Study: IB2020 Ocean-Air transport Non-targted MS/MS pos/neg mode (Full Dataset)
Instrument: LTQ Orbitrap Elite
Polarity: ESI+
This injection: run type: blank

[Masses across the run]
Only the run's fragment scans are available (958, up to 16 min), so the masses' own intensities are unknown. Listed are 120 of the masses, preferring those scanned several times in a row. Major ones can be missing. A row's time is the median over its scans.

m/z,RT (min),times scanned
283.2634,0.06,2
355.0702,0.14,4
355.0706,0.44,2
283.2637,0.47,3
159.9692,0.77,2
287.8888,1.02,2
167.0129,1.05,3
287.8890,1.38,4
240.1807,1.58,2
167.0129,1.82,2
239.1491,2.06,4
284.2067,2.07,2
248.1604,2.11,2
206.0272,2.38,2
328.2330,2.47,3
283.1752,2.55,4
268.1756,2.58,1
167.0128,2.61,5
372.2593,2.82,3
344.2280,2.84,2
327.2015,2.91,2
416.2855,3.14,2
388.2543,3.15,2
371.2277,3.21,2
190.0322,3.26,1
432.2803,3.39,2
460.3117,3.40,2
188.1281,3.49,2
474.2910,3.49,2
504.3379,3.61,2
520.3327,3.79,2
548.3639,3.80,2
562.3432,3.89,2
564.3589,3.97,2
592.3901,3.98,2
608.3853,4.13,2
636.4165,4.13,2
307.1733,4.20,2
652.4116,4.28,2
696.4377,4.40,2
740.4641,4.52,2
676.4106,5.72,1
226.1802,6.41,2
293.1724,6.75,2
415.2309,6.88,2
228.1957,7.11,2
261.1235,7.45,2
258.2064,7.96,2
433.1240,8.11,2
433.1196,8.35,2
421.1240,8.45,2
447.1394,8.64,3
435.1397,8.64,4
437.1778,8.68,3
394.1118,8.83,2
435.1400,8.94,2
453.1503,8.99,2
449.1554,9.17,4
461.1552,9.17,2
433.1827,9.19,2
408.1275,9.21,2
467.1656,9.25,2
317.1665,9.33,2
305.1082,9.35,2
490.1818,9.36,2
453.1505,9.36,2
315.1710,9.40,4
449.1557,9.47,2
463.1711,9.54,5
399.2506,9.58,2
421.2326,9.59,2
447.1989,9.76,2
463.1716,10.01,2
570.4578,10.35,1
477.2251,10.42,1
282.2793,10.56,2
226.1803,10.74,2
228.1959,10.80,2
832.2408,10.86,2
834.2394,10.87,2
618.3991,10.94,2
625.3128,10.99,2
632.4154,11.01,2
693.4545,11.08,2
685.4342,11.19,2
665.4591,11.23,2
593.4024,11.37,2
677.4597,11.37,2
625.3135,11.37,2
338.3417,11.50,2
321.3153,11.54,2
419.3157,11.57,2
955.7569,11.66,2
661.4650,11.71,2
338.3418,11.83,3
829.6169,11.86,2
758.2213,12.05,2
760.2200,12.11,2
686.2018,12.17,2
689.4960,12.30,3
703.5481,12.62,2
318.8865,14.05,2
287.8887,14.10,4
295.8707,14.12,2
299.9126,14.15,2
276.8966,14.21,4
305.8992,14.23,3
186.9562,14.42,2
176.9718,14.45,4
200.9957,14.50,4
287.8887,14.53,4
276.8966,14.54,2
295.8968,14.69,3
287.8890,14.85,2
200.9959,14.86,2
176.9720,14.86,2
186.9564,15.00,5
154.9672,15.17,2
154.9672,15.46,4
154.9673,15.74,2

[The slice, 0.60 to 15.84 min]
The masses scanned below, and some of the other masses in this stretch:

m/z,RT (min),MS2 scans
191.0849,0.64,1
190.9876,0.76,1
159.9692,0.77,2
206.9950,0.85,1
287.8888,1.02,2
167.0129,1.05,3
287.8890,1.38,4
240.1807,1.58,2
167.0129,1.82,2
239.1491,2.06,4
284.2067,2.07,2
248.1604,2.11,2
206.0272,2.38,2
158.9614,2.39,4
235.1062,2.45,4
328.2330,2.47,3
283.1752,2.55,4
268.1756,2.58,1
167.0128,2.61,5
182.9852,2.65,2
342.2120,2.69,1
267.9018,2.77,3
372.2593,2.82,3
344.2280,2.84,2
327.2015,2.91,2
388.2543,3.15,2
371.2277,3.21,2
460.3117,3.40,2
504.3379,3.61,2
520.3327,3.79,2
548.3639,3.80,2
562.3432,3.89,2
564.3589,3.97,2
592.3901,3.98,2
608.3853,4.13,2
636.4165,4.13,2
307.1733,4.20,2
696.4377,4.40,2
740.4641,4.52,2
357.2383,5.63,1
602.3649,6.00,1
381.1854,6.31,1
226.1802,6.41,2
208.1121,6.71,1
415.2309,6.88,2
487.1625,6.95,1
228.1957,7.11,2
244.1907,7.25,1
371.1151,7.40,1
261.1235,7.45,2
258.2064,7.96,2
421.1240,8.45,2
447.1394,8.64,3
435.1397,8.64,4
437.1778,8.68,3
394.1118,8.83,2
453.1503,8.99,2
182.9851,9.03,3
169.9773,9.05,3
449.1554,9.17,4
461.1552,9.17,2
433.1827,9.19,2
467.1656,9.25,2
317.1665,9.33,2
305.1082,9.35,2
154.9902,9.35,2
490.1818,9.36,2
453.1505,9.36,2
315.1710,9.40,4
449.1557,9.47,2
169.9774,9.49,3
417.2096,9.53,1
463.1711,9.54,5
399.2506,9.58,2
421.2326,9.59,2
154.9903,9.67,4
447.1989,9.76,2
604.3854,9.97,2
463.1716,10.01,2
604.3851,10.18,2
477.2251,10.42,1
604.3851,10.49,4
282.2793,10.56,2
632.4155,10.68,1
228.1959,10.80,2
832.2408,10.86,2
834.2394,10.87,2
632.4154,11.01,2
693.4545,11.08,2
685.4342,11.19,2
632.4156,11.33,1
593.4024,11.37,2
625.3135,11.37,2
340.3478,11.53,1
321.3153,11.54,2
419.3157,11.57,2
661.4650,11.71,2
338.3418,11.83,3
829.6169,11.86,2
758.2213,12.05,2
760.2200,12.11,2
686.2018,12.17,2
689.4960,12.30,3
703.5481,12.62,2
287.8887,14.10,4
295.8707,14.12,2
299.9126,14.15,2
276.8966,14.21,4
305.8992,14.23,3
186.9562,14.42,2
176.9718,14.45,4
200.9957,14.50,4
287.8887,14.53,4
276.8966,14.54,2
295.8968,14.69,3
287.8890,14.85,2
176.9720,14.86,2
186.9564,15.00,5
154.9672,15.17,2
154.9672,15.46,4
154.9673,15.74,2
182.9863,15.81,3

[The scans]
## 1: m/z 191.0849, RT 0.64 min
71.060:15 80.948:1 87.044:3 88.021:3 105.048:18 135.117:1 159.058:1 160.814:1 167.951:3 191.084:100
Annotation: Ion C7H15N2O2S+, likely [M+H]+ of C7H14N2O2S; structure open. (p = 0.76).
Peaks: 71.060: C3H7N2+; 87.044: C4H7O2+; 88.021: C3H6NS+; 105.048: C3H9N2S+ loss of C4H6O2; 159.058: C6H11N2OS+ loss of CH4O; 191.084: C7H15N2O2S+ precursor

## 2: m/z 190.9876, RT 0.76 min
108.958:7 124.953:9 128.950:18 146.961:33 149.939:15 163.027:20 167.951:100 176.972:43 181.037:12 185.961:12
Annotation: Reads as inorganic or metal-containing ion. (p = 0.80)

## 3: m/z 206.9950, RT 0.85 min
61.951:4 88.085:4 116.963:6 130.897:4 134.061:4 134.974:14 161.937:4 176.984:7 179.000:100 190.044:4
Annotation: Losses from the precursor: CO to 179.000. Tentative formulas, best first: C6H7O6S+ 0.71; C9H4ClN2O2+ 0.18. If right, neutral C6H6O6S, [M+H]+. Under C6H7O6S+: assigned product ions: 179.000 C5H7O5S+, 176.984 C5H5O5S+, 134.974 C3H3O4S+, 116.963 C3HO3S+.

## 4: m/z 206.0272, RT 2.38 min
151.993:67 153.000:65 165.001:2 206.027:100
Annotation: Best ion formula, uncertain: C10H8NO2S+. This ion alone may not settle the call. (p = 0.62).
Peaks: 151.993: C7H4O2S+•; 153.000: C7H5O2S+ loss of C3H3N; 206.027: C10H8NO2S+ precursor

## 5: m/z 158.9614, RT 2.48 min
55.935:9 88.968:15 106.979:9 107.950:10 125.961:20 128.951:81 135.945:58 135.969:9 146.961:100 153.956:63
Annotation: Reads as salt cluster ion. (p = 0.80)

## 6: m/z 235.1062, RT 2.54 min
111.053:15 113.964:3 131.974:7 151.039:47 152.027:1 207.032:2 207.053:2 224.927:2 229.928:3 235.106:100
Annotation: Best ion formula, uncertain: C12H15N2O3+. A better scan would help confirm this. (p = 0.67).
Peaks: 151.039: C8H7O3+ loss of C4H8N2; 235.106: C12H15N2O3+ precursor

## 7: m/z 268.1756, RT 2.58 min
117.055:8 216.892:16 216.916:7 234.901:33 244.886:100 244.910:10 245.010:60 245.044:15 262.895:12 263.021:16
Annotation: Best ion formula, uncertain: C11H26NO6+. A better scan would help confirm this. Much of the strong signal is not assigned to this ion.

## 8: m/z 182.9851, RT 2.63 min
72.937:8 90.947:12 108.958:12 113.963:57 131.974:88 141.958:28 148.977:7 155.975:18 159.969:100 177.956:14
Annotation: Reads as inorganic or metal-containing ion. (p = 0.80)

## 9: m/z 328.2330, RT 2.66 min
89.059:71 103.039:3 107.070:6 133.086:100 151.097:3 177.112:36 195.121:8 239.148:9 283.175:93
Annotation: Tentatively CCOCCOCCOCCOCCOCCOCCO (C14H30O7, [M+NH4]+). (p = 0.63).
Peaks: 89.059: C4H9O2+; 107.070: C4H11O3+; 133.086: C6H13O3+; 177.112: C8H17O4+; 195.121: C8H19O5+; 239.148: C10H23O6+ loss of C4H11NO; 283.175: C12H27O7+ loss of C2H7N
Chance of each structure for C14H30O7 [M+NH4]+: CCOCCOCCOCCOCCOCCOCCO 63%; other 37%

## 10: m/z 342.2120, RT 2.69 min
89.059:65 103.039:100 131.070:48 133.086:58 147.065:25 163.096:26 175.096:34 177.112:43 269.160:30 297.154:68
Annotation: [M+NH4]+ of C14H28O8; a weak lead is CCOC(=O)COCCOCCOCCOCCOCCO or something close to it. (p = 0.51).
Peaks: 89.059: C4H9O2+; 103.039: C4H7O3+; 131.070: C6H11O3+; 133.086: C6H13O3+; 147.065: C6H11O4+; 163.096: C7H15O4+; 175.096: C8H15O4+; 177.112: C8H17O4+; 269.160: C11H25O7+ loss of C3H7NO; 297.154: C12H25O8+ loss of C2H7N
Chance of each structure for C14H28O8 [M+NH4]+: CCOC(=O)COCCOCCOCCOCCOCCO 42%; other 58%

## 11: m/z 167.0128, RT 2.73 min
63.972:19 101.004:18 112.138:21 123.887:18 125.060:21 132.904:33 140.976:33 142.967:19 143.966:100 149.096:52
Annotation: Reads as inorganic or metal-containing ion. A better scan would help confirm this. (p = 0.74)

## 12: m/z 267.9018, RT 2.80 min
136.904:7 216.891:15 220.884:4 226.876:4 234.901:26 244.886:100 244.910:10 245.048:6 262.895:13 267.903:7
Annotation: Reads as inorganic or metal-containing ion. (p = 0.80)

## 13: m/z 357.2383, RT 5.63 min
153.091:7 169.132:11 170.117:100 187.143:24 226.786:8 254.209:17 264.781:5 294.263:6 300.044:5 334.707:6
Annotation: Ion C18H33N2O5+, likely [M+H]+ of C18H32N2O5; structure open. (p = 0.87).
Peaks: 153.091: C9H13O2+; 169.132: C9H17N2O+; 170.117: C9H16NO2+; 187.143: C9H19N2O2+; 254.209: C15H28NO2+
Chance of each structure for C18H32N2O5 [M+H]+: NC(=O)CCCCCCCC(=O)NC(=O)CCCCCCCC(=O)O (in silico) 19%; other 81%

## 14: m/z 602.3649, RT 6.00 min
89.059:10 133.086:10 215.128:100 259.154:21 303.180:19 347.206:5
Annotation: Tentative formulas, best first: C27H57NO11P+ 0.21; C32H53NNaO8+ 0.11; C34H52NO8+ 0.10.

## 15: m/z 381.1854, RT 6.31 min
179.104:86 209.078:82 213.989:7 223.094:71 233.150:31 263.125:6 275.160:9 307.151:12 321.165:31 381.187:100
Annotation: Best ion formula, uncertain: C18H30NaO7+. (p = 0.69).
Peaks: 179.104: C9H16NaO2+; 209.078: C9H14NaO4+; 223.094: C10H16NaO4+; 233.150: C13H22NaO2+; 275.160: C15H24NaO3+; 321.165: C16H26NaO5+ loss of C2H4O2; 381.187: C18H30NaO7+ precursor

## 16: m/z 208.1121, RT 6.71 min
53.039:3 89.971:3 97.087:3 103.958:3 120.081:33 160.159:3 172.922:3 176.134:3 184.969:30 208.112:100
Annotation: Best ion formula, uncertain: C15H14N+. (p = 0.51).
Peaks: 53.039: C4H5+; 120.081: C8H10N+ loss of C7H4; 208.112: C15H14N+ precursor
Chance of each structure for C15H15NO [M+H-H2O]+: N-methyl-alpha-phenylbenzeneacetamide, CNC(=O)C(c1ccccc1)c1ccccc1 13%; other 87%

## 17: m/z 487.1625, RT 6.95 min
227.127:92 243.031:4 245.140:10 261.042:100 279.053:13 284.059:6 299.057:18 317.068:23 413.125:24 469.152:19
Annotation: Losses from the precursor: H2O to 469.152. Tentative formulas, best first: C22H31O10S+ 0.22.

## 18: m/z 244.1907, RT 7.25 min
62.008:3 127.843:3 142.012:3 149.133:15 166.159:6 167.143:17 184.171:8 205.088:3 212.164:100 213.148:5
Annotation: Ion C13H26NO3+, likely [M+H]+ of C13H25NO3; structure open. (p = 0.85).
Peaks: 149.133: C11H17+; 166.159: C11H20N+ loss of C2H6O3; 167.143: C11H19O+ loss of C2H7NO2; 212.164: C12H22NO2+ loss of CH4O; 213.148: C12H21O3+ loss of CH5N

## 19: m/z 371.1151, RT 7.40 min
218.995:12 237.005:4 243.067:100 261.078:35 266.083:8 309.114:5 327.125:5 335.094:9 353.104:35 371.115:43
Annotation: Losses from the precursor: H2O to 353.104. Tentative formulas, best first: C19H20N2O4P+ 0.70; C20H20ClN2O3+ 0.29. If right, neutral C19H19N2O4P, [M+H]+. Under C19H20N2O4P+: peaks explained: 353.104 C19H18N2O3P+, 237.005 C9H6N2O4P+.

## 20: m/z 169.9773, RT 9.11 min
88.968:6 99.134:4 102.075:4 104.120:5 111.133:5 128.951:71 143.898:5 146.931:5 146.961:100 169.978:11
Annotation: Reads as inorganic or metal-containing ion. (p = 0.80)

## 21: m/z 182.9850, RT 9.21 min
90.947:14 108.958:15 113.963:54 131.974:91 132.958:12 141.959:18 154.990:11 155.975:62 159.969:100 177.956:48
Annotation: Reads as inorganic or metal-containing ion. (p = 0.80)

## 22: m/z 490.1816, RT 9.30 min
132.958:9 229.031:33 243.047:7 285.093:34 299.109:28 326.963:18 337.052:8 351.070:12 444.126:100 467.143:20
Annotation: Tentative formulas, best first: C23H28N3O9+ 0.09.

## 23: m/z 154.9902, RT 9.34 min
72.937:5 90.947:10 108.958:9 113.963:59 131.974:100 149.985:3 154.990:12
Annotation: Reads as inorganic or metal-containing ion. (p = 0.80)

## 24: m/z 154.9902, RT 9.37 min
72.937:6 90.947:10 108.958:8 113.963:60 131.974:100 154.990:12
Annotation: Reads as inorganic or metal-containing ion. (p = 0.80)

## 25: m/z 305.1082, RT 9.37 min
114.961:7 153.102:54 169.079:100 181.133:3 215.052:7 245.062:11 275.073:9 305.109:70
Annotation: [M+H]+ of C12H21N2O3PS, probably diazinon, CCOP(=S)(OCC)Oc1cc(C)nc(C(C)C)n1. (p = 0.74).
Peaks: 114.961: H4O3PS+; 169.079: C8H13N2S+; 305.109: C12H22N2O3PS+ precursor
Chance of each structure for C12H21N2O3PS [M+H]+: diazinon, CCOP(=S)(OCC)Oc1cc(C)nc(C(C)C)n1 74%; CCOP(=S)(OCC)Oc1cnc(C(C)(C)C)nc1 4%; CCCc1nc(C)cc(OP(=S)(OCC)OCC)n1 3%; other 19%

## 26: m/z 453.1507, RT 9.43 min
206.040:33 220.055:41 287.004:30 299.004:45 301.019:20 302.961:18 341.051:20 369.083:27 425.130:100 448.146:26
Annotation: Probably not a sample metabolite as such: calcium adduct ion, CaC17H30N2O8Na+. (p = 0.63)

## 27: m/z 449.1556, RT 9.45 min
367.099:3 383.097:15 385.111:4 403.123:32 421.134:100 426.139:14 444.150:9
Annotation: Tentative formulas, best first: C21H25N2O9+ 0.13.

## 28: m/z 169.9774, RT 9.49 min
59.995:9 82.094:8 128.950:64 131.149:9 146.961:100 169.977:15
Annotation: Reads as inorganic or metal-containing ion. A better scan would help confirm this. (p = 0.78)

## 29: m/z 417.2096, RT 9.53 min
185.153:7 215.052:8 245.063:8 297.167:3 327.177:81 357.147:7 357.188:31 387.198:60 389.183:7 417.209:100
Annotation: Losses from the precursor: CH2O to 387.198, C2H4O2 to 357.188.

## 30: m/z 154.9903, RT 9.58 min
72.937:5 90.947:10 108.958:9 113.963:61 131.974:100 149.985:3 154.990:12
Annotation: Reads as inorganic or metal-containing ion. (p = 0.80)

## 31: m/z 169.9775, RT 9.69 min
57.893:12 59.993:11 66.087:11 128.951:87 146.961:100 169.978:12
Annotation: Reads as inorganic or metal-containing ion. A better scan would help confirm this. (p = 0.78)

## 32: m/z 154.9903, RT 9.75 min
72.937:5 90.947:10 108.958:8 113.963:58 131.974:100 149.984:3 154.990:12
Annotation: Reads as inorganic or metal-containing ion. (p = 0.80)

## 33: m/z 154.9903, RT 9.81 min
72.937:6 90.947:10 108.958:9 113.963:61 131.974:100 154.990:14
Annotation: Reads as inorganic or metal-containing ion. (p = 0.80)

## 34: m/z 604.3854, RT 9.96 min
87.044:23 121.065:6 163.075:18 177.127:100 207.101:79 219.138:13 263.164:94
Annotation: [M+NH4]+ of C34H50O8, probably Cc1cc(CCC(=O)OCCOCCOCCOC(=O)CCc2cc(C)c(O)c(C(C)(C)C)c2)cc(C(C)(C)C)c1O. (p = 0.84).
Peaks: 87.044: C4H7O2+; 121.065: C8H9O+; 163.075: C10H11O2+; 177.127: C12H17O+; 207.101: C12H15O3+; 219.138: C14H19O2+; 263.164: C16H23O3+
Chance of each structure for C34H50O8 [M+NH4]+: Cc1cc(CCC(=O)OCCOCCOCCOC(=O)CCc2cc(C)c(O)c(C(C)(C)C)c2)cc(C(C)(C)C)c1O 84%; other 16%

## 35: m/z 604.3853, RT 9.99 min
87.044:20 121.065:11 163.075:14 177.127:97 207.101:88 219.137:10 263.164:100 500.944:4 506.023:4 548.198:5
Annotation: [M+NH4]+ of C34H50O8, probably Cc1cc(CCC(=O)OCCOCCOCCOC(=O)CCc2cc(C)c(O)c(C(C)(C)C)c2)cc(C(C)(C)C)c1O. (p = 0.84).
Peaks: 87.044: C4H7O2+; 121.065: C8H9O+; 163.075: C10H11O2+; 177.127: C12H17O+; 207.101: C12H15O3+; 219.137: C14H19O2+; 263.164: C16H23O3+
Chance of each structure for C34H50O8 [M+NH4]+: Cc1cc(CCC(=O)OCCOCCOCCOC(=O)CCc2cc(C)c(O)c(C(C)(C)C)c2)cc(C(C)(C)C)c1O 84%; other 16%

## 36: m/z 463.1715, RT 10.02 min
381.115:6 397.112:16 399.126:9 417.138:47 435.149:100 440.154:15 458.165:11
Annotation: Tentative formulas, best first: C22H27N2O9+ 0.11.

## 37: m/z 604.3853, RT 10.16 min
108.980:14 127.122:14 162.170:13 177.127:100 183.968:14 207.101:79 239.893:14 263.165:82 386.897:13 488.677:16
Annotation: Tentatively Cc1cc(CCC(=O)OCCOCCOCCOC(=O)CCc2cc(C)c(O)c(C(C)(C)C)c2)cc(C(C)(C)C)c1O (C34H50O8, [M+NH4]+). (p = 0.63). Likely class: Benzene and substituted derivatives. A better scan would help confirm this.
Peaks: 177.127: C12H17O+; 207.101: C12H15O3+; 263.165: C16H23O3+
Chance of each structure for C34H50O8 [M+NH4]+: Cc1cc(CCC(=O)OCCOCCOCCOC(=O)CCc2cc(C)c(O)c(C(C)(C)C)c2)cc(C(C)(C)C)c1O 63%; other 37%

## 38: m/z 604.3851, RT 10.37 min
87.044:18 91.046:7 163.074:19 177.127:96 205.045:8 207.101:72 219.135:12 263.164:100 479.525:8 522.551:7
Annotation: [M+NH4]+ of C34H50O8, probably Cc1cc(CCC(=O)OCCOCCOCCOC(=O)CCc2cc(C)c(O)c(C(C)(C)C)c2)cc(C(C)(C)C)c1O. (p = 0.82).
Peaks: 87.044: C4H7O2+; 163.074: C10H11O2+; 177.127: C12H17O+; 207.101: C12H15O3+; 263.164: C16H23O3+
Chance of each structure for C34H50O8 [M+NH4]+: Cc1cc(CCC(=O)OCCOCCOCCOC(=O)CCc2cc(C)c(O)c(C(C)(C)C)c2)cc(C(C)(C)C)c1O 82%; other 18%

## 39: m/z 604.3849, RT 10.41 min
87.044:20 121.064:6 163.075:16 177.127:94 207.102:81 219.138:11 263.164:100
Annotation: [M+NH4]+ of C34H50O8, probably Cc1cc(CCC(=O)OCCOCCOCCOC(=O)CCc2cc(C)c(O)c(C(C)(C)C)c2)cc(C(C)(C)C)c1O. (p = 0.84).
Peaks: 87.044: C4H7O2+; 121.064: C8H9O+; 163.075: C10H11O2+; 177.127: C12H17O+; 207.102: C12H15O3+; 219.138: C14H19O2+; 263.164: C16H23O3+
Chance of each structure for C34H50O8 [M+NH4]+: Cc1cc(CCC(=O)OCCOCCOCCOC(=O)CCc2cc(C)c(O)c(C(C)(C)C)c2)cc(C(C)(C)C)c1O 84%; other 16%

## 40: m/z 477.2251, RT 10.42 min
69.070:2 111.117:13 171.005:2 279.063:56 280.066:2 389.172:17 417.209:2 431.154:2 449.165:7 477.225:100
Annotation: Ion C27H34NaO6+, likely [M+Na]+ of C27H34O6; structure open. (p = 0.87).
Peaks: 111.117: C8H15+; 477.225: C27H34NaO6+ precursor
Chance of each structure for C27H34O6 [M+Na]+: CC(C)C(=O)OCC(C)(C)C(OC(=O)c1ccccc1C(=O)OCc1ccccc1)C(C)C 49%; CCCC(=O)OCC(C)(C)C(OC(=O)c1ccccc1C(=O)OCc1ccccc1)C(C)C 6%; CC(C)C(=O)OC(C)(C)CC(C)(C)COC(=O)c1ccccc1C(=O)OCc1ccccc1 5%; CCC(OC(=O)c1ccccc1C(=O)OCc1ccccc1)C(C)C(C)(C)OC(=O)C(C)C 4%; other 36%

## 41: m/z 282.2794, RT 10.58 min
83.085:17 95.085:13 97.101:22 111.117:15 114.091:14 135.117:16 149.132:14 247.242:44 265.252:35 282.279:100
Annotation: A weak lead: FA 18:1 amide, C18H35NO, [M+H]+. (p = 0.58).
Peaks: 83.085: C6H11+; 95.085: C7H11+; 97.101: C7H13+; 111.117: C8H15+; 114.091: C6H12NO+; 135.117: C10H15+; 149.132: C11H17+; 247.242: C18H31+ loss of H2O + NH3; 265.252: C18H33O+ loss of NH3; 282.279: C18H36NO+ precursor

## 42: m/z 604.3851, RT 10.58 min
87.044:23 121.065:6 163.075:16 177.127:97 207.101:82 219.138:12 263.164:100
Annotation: [M+NH4]+ of C34H50O8, probably Cc1cc(CCC(=O)OCCOCCOCCOC(=O)CCc2cc(C)c(O)c(C(C)(C)C)c2)cc(C(C)(C)C)c1O. (p = 0.85).
Peaks: 87.044: C4H7O2+; 121.065: C8H9O+; 163.075: C10H11O2+; 177.127: C12H17O+; 207.101: C12H15O3+; 219.138: C14H19O2+; 263.164: C16H23O3+
Chance of each structure for C34H50O8 [M+NH4]+: Cc1cc(CCC(=O)OCCOCCOCCOC(=O)CCc2cc(C)c(O)c(C(C)(C)C)c2)cc(C(C)(C)C)c1O 85%; other 15%

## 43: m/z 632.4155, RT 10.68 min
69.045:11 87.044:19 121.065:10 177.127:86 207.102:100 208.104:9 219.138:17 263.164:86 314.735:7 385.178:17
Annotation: Ion C36H58NO8+, likely [M+NH4]+ of C36H54O8; structure open. (p = 0.73).
Peaks: 87.044: C4H7O2+; 121.065: C8H9O+; 177.127: C12H17O+; 207.102: C12H15O3+; 219.138: C14H19O2+; 263.164: C16H23O3+
Chance of each structure for C36H54O8 [M+NH4]+: Cc1cc(CCC(=O)OCCOCCCCOCCOC(=O)CCc2cc(C)c(O)c(C(C)(C)C)c2)cc(C(C)(C)C)c1O (in silico) 16%; other 84%

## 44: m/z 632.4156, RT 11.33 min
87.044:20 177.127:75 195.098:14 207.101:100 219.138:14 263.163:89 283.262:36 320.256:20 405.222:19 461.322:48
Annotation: Ion C36H58NO8+, likely [M+NH4]+ of C36H54O8; structure open. (p = 0.85). Likely class: Benzene and substituted derivatives.
Peaks: 87.044: C4H7O2+; 177.127: C12H17O+; 207.101: C12H15O3+; 219.138: C14H19O2+; 263.163: C16H23O3+; 283.262: C18H35O2+; 320.256: C20H34NO2+
Chance of each structure for C36H54O8 [M+NH4]+: Cc1cc(CCC(=O)OCCOCCCCOCCOC(=O)CCc2cc(C)c(O)c(C(C)(C)C)c2)cc(C(C)(C)C)c1O (in silico) 19%; CCOc1c(C)cc(CCC(=O)OCCOCCOCCOC(=O)CCc2cc(C)c(O)c(C(C)(C)C)c2)cc1C(C)(C)C 3%; other 78%

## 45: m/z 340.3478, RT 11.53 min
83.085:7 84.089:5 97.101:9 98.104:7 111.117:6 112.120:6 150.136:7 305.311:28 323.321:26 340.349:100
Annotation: Best ion formula, uncertain: C22H44NO+. What was isolated is the M+2 isotope of that ion.

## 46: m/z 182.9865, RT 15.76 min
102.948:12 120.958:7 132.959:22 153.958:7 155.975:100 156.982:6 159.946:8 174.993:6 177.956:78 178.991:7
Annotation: Reads as inorganic or metal-containing ion. (p = 0.80)

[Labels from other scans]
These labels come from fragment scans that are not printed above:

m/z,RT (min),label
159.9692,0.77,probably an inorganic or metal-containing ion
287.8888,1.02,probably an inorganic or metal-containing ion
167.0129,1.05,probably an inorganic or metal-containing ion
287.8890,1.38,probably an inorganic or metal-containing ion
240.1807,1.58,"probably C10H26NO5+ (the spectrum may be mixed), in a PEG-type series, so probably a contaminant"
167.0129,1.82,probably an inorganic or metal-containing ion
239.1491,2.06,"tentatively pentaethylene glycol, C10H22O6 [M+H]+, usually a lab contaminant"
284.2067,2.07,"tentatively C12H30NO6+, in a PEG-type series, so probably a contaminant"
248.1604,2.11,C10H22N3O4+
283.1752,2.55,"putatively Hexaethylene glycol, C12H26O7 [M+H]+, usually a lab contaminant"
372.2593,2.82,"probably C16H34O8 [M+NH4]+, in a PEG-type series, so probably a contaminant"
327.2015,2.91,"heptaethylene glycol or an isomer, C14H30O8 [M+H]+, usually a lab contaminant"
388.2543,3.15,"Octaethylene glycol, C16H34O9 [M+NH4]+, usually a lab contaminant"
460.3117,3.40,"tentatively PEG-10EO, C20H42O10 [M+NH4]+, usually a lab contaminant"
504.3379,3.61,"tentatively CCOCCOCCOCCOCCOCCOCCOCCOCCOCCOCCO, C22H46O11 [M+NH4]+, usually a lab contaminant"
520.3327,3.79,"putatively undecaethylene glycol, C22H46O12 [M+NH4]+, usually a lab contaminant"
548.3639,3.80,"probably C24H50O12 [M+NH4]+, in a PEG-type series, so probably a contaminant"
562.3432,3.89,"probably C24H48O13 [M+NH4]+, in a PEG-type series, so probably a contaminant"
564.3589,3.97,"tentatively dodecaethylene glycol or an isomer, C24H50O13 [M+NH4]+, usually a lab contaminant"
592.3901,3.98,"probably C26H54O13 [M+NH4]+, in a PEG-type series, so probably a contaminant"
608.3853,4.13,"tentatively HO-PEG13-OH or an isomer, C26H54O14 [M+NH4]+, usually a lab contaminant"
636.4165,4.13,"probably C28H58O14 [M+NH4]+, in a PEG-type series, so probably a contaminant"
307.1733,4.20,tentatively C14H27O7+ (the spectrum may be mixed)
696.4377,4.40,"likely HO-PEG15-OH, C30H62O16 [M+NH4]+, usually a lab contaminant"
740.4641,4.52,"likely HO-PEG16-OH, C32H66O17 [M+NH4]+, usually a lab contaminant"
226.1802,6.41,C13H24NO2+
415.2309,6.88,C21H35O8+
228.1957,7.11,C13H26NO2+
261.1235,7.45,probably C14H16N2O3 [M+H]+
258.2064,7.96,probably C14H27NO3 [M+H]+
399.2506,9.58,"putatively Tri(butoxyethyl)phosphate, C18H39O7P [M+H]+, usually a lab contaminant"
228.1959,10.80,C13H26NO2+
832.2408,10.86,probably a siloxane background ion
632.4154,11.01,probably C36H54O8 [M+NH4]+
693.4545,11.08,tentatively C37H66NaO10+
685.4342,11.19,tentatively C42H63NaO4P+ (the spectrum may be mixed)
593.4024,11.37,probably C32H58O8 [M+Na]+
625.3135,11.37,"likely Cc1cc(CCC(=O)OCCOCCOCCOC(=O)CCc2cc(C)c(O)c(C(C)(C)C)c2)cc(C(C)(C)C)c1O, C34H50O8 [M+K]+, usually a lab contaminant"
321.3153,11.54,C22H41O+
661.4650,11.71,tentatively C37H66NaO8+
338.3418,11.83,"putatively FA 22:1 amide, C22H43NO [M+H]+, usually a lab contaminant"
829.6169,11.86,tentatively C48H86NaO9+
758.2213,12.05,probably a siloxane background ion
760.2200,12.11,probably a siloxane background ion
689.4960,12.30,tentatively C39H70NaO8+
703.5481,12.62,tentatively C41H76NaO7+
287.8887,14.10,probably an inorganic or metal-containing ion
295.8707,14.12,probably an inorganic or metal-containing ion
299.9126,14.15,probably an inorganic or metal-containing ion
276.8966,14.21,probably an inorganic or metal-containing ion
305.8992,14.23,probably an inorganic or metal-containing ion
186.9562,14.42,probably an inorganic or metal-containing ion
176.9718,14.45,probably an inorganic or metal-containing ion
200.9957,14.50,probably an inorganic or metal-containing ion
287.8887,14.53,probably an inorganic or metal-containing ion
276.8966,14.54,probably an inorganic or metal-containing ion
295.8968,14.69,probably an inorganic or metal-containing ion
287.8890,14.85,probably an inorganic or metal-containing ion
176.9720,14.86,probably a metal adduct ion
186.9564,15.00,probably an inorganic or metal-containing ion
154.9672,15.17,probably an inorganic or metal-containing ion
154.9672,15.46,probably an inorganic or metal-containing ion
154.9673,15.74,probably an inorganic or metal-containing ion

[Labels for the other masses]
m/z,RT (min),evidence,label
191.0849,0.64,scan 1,probably C7H14N2O2S [M+H]+
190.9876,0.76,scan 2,probably an inorganic or metal-containing ion
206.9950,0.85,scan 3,unlabelled
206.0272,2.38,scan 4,tentatively C10H8NO2S+
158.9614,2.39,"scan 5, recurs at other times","probably a salt cluster ion (perhaps background, or a peak's tail)"
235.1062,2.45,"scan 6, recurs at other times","tentatively C12H15N2O3+ (perhaps background, or a peak's tail)"
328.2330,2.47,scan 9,"tentatively CCOCCOCCOCCOCCOCCOCCO, C14H30O7 [M+NH4]+, usually a lab contaminant"
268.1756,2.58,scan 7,tentatively C11H26NO6+ (the spectrum may be mixed)
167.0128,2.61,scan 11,probably an inorganic or metal-containing ion
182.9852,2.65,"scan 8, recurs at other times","probably an inorganic or metal-containing ion (perhaps background, or a peak's tail)"
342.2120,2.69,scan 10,"tentatively CCOC(=O)COCCOCCOCCOCCOCCO or an isomer, C14H28O8 [M+NH4]+, usually a lab contaminant"
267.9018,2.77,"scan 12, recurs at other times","probably an inorganic or metal-containing ion (perhaps background, or a peak's tail)"
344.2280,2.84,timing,"probably [M+NH4]+ of the molecule that gives 327.2015 (heptaethylene glycol or an isomer), usually a lab contaminant"
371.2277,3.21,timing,"probably [M+H]+ of the molecule that gives 388.2543 (Octaethylene glycol), usually a lab contaminant"
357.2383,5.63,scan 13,probably C18H32N2O5 [M+H]+
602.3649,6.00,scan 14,unlabelled
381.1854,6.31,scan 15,tentatively C18H30NaO7+
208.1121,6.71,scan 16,tentatively C15H14N+
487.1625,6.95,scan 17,unlabelled
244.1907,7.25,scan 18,probably C13H25NO3 [M+H]+
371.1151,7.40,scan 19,unlabelled
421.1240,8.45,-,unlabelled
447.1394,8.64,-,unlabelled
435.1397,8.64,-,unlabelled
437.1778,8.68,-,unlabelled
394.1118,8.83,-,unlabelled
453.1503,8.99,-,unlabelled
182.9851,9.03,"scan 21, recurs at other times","probably an inorganic or metal-containing ion (perhaps background, or a peak's tail)"
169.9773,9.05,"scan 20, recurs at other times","probably an inorganic or metal-containing ion (perhaps background, or a peak's tail)"
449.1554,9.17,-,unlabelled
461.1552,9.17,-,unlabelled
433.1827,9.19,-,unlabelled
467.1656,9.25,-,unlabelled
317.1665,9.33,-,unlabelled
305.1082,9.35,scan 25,"likely diazinon, C12H21N2O3PS [M+H]+"
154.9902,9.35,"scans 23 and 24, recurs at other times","probably an inorganic or metal-containing ion (perhaps background, or a peak's tail)"
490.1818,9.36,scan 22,unlabelled
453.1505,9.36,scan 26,probably a calcium adduct ion
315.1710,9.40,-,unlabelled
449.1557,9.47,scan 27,unlabelled
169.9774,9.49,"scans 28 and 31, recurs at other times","probably an inorganic or metal-containing ion (perhaps background, or a peak's tail)"
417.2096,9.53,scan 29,unlabelled
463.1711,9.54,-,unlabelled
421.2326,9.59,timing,"probably [M+Na]+ of the molecule that gives 399.2506 (putatively Tri(butoxyethyl)phosphate), usually a lab contaminant"
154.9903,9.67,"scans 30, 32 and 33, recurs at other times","probably an inorganic or metal-containing ion (perhaps background, or a peak's tail)"
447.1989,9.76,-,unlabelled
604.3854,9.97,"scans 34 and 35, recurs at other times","likely Cc1cc(CCC(=O)OCCOCCOCCOC(=O)CCc2cc(C)c(O)c(C(C)(C)C)c2)cc(C(C)(C)C)c1O, C34H50O8 [M+NH4]+, usually a lab contaminant (perhaps background, or a peak's tail)"
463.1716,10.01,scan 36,unlabelled
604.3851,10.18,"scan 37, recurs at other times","tentatively Cc1cc(CCC(=O)OCCOCCOCCOC(=O)CCc2cc(C)c(O)c(C(C)(C)C)c2)cc(C(C)(C)C)c1O, C34H50O8 [M+NH4]+, usually a lab contaminant (perhaps background, or a peak's tail)"
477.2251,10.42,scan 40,probably C27H34O6 [M+Na]+
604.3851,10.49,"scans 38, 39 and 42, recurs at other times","likely Cc1cc(CCC(=O)OCCOCCOCCOC(=O)CCc2cc(C)c(O)c(C(C)(C)C)c2)cc(C(C)(C)C)c1O, C34H50O8 [M+NH4]+, usually a lab contaminant (perhaps background, or a peak's tail)"
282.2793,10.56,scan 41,"tentatively FA 18:1 amide, C18H35NO [M+H]+, usually a lab contaminant"
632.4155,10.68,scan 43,probably C36H54O8 [M+NH4]+
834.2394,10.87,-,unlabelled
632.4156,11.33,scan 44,probably C36H54O8 [M+NH4]+
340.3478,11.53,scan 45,perhaps an isotope peak of C22H44NO+
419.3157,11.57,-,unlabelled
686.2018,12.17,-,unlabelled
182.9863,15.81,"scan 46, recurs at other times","probably an inorganic or metal-containing ion (perhaps background, or a peak's tail)"

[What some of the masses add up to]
- At 2.91 min, 2 masses probably come from one molecule, heptaethylene glycol or an isomer (C14H30O8), usually a lab contaminant: 327.2015 [M+H]+ and 344.2280 [M+NH4]+.
- At 3.15 min, 2 masses probably come from one molecule, Octaethylene glycol (C16H34O9), usually a lab contaminant: 388.2543 [M+NH4]+ and 371.2277 [M+H]+.
- At 9.58 min, 2 masses probably come from one molecule, putatively Tri(butoxyethyl)phosphate (C18H39O7P), usually a lab contaminant: 399.2506 [M+H]+ and 421.2326 [M+Na]+.